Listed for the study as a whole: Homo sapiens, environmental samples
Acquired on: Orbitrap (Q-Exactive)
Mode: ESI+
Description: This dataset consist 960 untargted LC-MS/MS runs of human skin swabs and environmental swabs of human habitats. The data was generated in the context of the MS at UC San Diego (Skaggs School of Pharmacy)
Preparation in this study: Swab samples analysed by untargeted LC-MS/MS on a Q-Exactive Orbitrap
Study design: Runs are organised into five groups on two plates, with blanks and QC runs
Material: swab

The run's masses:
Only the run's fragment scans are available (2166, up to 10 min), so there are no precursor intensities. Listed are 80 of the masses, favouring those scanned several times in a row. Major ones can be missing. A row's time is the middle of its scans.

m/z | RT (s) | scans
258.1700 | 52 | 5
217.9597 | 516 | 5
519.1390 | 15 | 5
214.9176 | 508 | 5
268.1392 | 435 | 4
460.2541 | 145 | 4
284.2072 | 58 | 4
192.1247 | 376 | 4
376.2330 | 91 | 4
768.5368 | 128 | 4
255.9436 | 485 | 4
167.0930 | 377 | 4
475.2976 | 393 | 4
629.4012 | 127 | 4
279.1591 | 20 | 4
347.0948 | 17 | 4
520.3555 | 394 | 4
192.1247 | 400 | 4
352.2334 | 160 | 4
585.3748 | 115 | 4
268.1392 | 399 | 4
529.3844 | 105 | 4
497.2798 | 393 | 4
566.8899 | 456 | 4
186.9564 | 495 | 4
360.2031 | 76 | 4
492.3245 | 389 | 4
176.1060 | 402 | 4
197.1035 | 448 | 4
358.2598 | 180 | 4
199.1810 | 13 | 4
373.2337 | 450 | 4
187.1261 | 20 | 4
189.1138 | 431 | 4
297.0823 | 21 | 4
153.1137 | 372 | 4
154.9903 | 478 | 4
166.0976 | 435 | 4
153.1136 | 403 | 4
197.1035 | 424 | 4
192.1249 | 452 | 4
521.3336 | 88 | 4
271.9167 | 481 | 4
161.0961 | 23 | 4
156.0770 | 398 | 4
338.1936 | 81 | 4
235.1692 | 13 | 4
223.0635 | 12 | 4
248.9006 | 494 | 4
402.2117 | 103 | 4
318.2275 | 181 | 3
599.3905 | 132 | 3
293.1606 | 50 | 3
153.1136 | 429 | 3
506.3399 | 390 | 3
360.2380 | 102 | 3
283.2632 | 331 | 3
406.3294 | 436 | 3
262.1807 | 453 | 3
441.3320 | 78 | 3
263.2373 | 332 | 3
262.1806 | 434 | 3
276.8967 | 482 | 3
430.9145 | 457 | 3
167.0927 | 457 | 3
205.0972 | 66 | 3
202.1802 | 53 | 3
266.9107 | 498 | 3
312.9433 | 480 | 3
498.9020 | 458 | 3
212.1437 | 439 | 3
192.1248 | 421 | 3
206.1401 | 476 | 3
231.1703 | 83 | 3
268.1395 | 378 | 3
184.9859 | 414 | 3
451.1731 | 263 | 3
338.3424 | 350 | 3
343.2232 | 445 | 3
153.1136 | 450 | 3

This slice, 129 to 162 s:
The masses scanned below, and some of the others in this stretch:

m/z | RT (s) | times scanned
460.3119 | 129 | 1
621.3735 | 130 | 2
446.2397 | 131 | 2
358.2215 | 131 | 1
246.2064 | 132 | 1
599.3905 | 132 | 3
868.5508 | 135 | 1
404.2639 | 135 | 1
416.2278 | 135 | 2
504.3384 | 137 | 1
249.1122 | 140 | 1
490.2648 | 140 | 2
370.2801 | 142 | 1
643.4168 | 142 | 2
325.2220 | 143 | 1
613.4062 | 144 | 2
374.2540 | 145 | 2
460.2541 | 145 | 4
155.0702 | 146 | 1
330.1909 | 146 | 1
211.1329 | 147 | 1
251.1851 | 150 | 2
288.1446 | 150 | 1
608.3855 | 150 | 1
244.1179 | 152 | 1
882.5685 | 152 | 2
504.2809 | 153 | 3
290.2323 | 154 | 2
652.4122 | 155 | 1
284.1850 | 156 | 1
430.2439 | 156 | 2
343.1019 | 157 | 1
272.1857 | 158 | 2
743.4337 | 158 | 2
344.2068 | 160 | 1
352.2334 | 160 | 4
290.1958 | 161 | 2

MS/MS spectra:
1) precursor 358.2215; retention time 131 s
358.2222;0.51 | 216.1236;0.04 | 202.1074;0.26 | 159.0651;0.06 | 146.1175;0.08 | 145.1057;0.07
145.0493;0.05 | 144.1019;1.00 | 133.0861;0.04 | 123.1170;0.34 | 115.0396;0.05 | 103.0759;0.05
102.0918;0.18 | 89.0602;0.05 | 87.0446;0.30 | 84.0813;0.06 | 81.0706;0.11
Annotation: The ion is C18H32NO6+.
Peak formulas, by exact mass:
- 81.0706 = C6H9+
- 84.0813 = C5H10N+
- 87.0446 = C4H7O2+
- 89.0602 = C4H9O2+
- 102.0918 = C5H12NO+
- 103.0759 = C5H11O2+
- 115.0396 = C5H7O3+
- 133.0861 = C6H13O3+
- 144.1019 = C7H14NO2+
- 145.0493 = C6H9O4+
- 146.1175 = C7H16NO2+
- 159.0651 = C7H11O4+
- 202.1074 = C9H16NO4+
- 216.1236 = C10H18NO4+
- 358.2222 = C18H32NO6+ precursor

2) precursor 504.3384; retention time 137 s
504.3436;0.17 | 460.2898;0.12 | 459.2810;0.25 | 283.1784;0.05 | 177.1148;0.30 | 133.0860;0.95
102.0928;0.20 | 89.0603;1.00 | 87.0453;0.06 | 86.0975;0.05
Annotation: The ion is C22H50NO11+.
Peak formulas, by exact mass:
- 89.0603 = C4H9O2+
- 133.0860 = C6H13O3+
- 177.1148 = C11H15NO+•
- 459.2810 = C20H43O11+ (C2H7N lost)
- 504.3436 = C22H50NO11+ precursor

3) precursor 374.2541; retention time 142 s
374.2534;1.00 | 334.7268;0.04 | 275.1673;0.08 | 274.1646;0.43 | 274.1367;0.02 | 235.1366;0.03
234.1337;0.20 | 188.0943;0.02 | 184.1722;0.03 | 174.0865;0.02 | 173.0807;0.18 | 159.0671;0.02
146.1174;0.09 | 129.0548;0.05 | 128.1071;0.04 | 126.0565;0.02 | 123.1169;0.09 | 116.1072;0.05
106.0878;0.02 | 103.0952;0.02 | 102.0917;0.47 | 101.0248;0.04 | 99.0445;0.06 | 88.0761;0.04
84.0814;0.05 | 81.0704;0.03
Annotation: Likely formula C19H35NO6 ([M+H]+, ion C19H36NO6+).
Peak formulas, by exact mass:
- 81.0704 = C6H9+
- 84.0814 = C5H10N+
- 88.0761 = C4H10NO+
- 99.0445 = C5H7O2+
- 102.0917 = C5H12NO+
- 116.1072 = C6H14NO+
- 128.1071 = C7H14NO+
- 129.0548 = C6H9O3+
- 146.1174 = C7H16NO2+
- 173.0807 = C8H13O4+
- 234.1337 = C10H20NO5+
- 274.1646 = C13H24NO5+
- 374.2534 = C19H36NO6+ precursor
Chance of each structure for C19H35NO6 [M+H]+:
- CCOC(=O)CCC(=O)OCCOCCN1C(C)(C)CC(O)CC1(C)C (in silico) (9%)
- CCOC(=O)CCC(=O)OC(C)C1C(O)CC(C)(C)N(CCO)C1(C)C (4%)
- not listed (87%)

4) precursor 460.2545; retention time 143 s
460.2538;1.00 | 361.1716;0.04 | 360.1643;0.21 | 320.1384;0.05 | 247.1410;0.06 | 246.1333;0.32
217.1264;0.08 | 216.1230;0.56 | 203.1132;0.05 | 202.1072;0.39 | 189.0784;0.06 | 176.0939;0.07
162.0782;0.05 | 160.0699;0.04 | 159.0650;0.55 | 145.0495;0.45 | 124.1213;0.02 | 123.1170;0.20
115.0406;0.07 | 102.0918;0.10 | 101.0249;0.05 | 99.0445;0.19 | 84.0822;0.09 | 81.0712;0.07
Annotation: Likely formula C22H37NO9 ([M+H]+, ion C22H38NO9+). A better scan would help confirm this.
Peak formulas, by exact mass:
- 99.0445 = C5H7O2+
- 102.0918 = C5H12NO+
- 145.0495 = C6H9O4+
- 159.0650 = C7H11O4+
- 189.0784 = C11H11NO2+•
- 202.1072 = C9H16NO4+
- 216.1230 = C10H18NO4+
- 246.1333 = C11H20NO5+
- 460.2538 = C22H38NO9+ precursor
Chance of each structure for C22H37NO9 [M+H]+:
- COC(=O)CCC(=O)OC1CC(C)(C)N(CCOC(=O)CCC(=O)OCCO)C(C)(C)C1 (in silico) (15%)
- not listed (85%)

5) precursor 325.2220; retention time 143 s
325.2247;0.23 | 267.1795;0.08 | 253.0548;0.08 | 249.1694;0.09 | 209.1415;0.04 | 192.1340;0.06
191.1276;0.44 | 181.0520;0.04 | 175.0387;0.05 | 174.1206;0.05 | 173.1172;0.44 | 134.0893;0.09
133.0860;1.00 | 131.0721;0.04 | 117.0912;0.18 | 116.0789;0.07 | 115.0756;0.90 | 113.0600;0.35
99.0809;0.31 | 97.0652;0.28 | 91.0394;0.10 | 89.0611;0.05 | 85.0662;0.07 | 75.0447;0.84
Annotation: Likely formula C15H32O7 ([M+H]+, ion C15H33O7+).
Peak formulas, by exact mass:
- 75.0447 = C3H7O2+
- 91.0394 = C3H7O3+
- 97.0652 = C6H9O+
- 99.0809 = C6H11O+
- 113.0600 = C6H9O2+
- 115.0756 = C6H11O2+
- 117.0912 = C6H13O2+
- 133.0860 = C6H13O3+
- 173.1172 = C9H17O3+
- 191.1276 = C9H19O4+
- 249.1694 = C12H25O5+ (C3H8O2 lost)
- 325.2247 = C15H33O7+ precursor
Chance of each structure for C15H32O7 [M+H]+:
- CC(O)COCC(COCC(C)OCC(C)O)OCC(C)O (12%)
- CC(O)COC(C)COCC(O)COC(C)COC(C)CO (5%)
- not listed (83%)

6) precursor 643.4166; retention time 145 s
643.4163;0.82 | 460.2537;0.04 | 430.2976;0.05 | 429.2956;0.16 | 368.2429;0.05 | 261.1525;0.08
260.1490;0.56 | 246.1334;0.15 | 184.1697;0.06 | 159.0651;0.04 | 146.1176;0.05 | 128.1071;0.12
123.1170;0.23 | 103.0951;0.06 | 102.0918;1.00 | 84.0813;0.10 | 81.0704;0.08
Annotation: Low-mass fragments fit 146.1176 C7H16NO2+, 128.1071 C7H14NO+, 102.0918 C5H12NO+, 84.0813 C5H10N+, 81.0704 C6H9+. Formula candidates: C33H59N2O10+, score 0.42.

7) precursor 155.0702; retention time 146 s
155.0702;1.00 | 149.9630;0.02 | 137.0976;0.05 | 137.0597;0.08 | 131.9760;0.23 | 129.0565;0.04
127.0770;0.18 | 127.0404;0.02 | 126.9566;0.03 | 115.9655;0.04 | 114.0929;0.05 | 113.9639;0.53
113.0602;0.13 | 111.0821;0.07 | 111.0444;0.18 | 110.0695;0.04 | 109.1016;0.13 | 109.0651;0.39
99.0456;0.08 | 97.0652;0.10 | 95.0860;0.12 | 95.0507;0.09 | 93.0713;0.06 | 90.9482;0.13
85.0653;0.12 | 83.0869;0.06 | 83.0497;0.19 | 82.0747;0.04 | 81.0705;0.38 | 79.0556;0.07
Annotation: The ion is C8H11O3+. May be an in-source fragment.
Peak formulas, by exact mass:
- 81.0705 = C6H9+ (C2H2O3 lost)
- 83.0497 = C5H7O+ (C3H4O2 lost)
- 85.0653 = C5H9O+ (C3H2O2 lost)
- 97.0652 = C6H9O+ (C2H2O2 lost)
- 109.0651 = C7H9O+ (CH2O2 lost)
- 111.0444 = C6H7O2+ (C2H4O lost)
- 113.0602 = C6H9O2+ (C2H2O lost)
- 137.0597 = C8H9O2+ (H2O lost)
- 155.0702 = C8H11O3+ precursor

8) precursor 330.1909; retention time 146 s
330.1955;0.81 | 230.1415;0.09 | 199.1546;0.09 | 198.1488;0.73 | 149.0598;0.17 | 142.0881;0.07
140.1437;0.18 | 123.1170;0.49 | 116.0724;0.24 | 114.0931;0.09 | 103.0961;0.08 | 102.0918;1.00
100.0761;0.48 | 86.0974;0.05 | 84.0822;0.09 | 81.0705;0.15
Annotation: Losses from the precursor: C5H8O4 to 198.1488. Formula candidates: C16H28NO6+, score 0.62. If C16H28NO6+: peaks explained: 198.1488 C11H20NO2+, 149.0598 C9H9O2+, 81.0705 C6H9+.

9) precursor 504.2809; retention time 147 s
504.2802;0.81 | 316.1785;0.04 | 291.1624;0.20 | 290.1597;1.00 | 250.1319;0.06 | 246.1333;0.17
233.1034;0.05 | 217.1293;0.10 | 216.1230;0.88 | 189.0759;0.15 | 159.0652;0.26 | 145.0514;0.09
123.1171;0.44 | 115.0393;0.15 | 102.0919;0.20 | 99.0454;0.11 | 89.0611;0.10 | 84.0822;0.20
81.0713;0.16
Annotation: Low-mass fragments fit 145.0514 C7H5N4+, 115.0393 C5H7O3+, 102.0919 C5H12NO+.

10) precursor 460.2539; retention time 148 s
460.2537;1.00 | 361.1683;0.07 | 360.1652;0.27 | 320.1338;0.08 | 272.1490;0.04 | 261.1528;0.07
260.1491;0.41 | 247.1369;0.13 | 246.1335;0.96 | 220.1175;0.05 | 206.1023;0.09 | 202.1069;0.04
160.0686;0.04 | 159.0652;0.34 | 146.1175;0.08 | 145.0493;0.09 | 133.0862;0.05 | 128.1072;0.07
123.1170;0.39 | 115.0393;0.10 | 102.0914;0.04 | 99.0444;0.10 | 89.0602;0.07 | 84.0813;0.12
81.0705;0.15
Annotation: Likely formula C22H37NO9 ([M+H]+, ion C22H38NO9+). A better scan would help confirm this.
Peak formulas, by exact mass:
- 81.0705 = C6H9+
- 84.0813 = C5H10N+
- 89.0602 = C4H9O2+
- 99.0444 = C5H7O2+
- 102.0914 = C5H12NO+
- 115.0393 = C5H7O3+
- 128.1072 = C7H14NO+
- 133.0862 = C6H13O3+
- 145.0493 = C6H9O4+
- 146.1175 = C7H16NO2+
- 159.0652 = C7H11O4+
- 202.1069 = C9H16NO4+
- 206.1023 = C8H16NO5+
- 220.1175 = C9H18NO5+
- 246.1335 = C11H20NO5+
- 260.1491 = C12H22NO5+
- 272.1490 = C13H22NO5+
- 320.1338 = C13H22NO8+
- 360.1652 = C16H26NO8+
- 460.2537 = C22H38NO9+ precursor
Chance of each structure for C22H37NO9 [M+H]+:
- COC(=O)CCC(=O)OCCOC(=O)CCC(=O)OCCN1C(C)(C)CC(O)CC1(C)C (in silico) (13%)
- not listed (87%)

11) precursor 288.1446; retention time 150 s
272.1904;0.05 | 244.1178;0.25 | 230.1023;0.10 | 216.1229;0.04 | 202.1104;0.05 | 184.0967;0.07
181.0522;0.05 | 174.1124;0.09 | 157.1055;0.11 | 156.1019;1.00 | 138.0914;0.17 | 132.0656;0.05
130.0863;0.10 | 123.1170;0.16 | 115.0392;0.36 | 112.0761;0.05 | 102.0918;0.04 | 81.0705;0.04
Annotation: The ion is C13H22NO6+.
Peak formulas, by exact mass:
- 81.0705 = C6H9+
- 102.0918 = C5H12NO+
- 112.0761 = C6H10NO+
- 115.0392 = C5H7O3+
- 130.0863 = C6H12NO2+
- 132.0656 = C5H10NO3+
- 138.0914 = C8H12NO+
- 156.1019 = C8H14NO2+
- 174.1124 = C8H16NO3+
- 184.0967 = C9H14NO3+
- 216.1229 = C10H18NO4+ (C3H4O2 lost)
- 230.1023 = C10H16NO5+ (C3H6O lost)
- 244.1178 = C11H18NO5+ (C2H4O lost)

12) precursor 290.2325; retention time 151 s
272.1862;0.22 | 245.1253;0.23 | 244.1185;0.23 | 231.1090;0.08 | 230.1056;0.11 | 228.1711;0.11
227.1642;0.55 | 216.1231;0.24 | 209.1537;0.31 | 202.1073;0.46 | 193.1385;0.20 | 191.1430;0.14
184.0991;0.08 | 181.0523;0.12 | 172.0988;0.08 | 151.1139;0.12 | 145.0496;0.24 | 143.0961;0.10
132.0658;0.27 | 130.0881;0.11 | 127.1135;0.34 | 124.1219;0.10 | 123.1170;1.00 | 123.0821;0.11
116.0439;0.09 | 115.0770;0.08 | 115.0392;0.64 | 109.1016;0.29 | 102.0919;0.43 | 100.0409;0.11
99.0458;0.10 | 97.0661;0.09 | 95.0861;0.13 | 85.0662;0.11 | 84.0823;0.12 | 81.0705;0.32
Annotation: The ion is C15H32NO4+. A better scan would help confirm this.
Peak formulas, by exact mass:
- 81.0705 = C6H9+
- 95.0861 = C7H11+
- 109.1016 = C8H13+
- 115.0392 = C5H7O3+
- 145.0496 = C6H9O4+
- 191.1430 = C13H19O+
- 209.1537 = C13H21O2+
- 227.1642 = C13H23O3+

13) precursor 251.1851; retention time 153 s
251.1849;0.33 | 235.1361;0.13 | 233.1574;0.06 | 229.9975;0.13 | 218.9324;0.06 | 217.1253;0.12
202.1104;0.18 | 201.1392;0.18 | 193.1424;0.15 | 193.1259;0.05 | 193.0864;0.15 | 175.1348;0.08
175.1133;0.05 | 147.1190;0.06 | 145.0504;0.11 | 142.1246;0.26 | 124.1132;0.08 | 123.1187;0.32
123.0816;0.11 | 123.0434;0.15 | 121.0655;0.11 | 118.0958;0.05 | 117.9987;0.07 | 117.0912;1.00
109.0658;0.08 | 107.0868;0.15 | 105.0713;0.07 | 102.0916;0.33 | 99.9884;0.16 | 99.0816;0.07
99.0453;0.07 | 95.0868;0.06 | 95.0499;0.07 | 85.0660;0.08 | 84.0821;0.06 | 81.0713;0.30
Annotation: The ion is C12H27O5+. A better scan would help confirm this.

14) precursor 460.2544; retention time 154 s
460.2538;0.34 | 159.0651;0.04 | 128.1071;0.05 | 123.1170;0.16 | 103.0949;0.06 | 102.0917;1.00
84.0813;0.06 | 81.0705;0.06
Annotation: Tentative composition C22H38NO9+. A better scan would help confirm this.
Peak formulas, by exact mass:
- 81.0705 = C6H9+
- 84.0813 = C5H10N+
- 102.0917 = C5H12NO+
- 128.1071 = C7H14NO+
- 159.0651 = C7H11O4+
- 460.2538 = C22H38NO9+ precursor
Chance of each structure for C22H37NO9 [M+H]+:
- COC(=O)CCC(=O)OCCOC(=O)CCC(=O)OCCN1C(C)(C)CC(O)CC1(C)C (in silico) (11%)
- not listed (89%)

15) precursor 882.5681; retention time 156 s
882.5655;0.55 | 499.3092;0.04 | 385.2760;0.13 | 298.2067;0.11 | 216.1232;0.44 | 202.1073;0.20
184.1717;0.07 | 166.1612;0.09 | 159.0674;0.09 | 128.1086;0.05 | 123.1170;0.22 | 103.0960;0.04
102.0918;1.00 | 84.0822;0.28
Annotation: Low-mass fragments fit 102.0918 C5H12NO+.

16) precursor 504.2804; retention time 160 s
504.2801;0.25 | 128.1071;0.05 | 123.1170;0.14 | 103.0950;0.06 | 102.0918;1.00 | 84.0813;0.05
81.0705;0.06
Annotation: Low-mass fragments fit 128.1071 C7H14NO+, 102.0918 C5H12NO+, 81.0705 C6H9+. Formula candidates: C24H42NO10+, score 0.85.

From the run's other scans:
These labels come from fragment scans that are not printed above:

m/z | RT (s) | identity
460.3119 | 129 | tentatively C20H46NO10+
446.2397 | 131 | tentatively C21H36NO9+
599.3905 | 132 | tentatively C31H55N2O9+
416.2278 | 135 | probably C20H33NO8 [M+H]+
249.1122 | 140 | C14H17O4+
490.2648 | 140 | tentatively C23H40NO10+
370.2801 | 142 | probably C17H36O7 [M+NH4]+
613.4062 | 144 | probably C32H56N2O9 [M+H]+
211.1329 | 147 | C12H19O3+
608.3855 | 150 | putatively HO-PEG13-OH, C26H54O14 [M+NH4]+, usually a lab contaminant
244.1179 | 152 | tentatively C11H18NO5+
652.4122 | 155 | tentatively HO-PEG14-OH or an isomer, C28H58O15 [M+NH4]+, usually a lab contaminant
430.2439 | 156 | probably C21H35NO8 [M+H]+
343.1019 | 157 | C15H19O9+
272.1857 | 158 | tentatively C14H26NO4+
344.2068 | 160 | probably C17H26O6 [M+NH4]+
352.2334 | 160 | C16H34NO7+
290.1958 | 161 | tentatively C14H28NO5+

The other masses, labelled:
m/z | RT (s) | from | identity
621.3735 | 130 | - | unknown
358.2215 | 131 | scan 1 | C18H32NO6+
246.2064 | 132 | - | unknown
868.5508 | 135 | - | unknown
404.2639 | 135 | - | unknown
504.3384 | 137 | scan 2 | C22H50NO11+
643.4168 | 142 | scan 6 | unknown
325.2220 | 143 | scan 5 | probably C15H32O7 [M+H]+
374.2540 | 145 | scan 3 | probably C19H35NO6 [M+H]+
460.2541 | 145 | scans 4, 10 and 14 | probably C22H37NO9 [M+H]+
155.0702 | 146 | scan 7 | C8H11O3+
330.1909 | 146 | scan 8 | unknown
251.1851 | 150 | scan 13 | probably C12H27O5+
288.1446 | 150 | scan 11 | C13H22NO6+
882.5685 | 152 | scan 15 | unknown
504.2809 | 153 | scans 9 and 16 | unknown
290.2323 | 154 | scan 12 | probably C15H32NO4+
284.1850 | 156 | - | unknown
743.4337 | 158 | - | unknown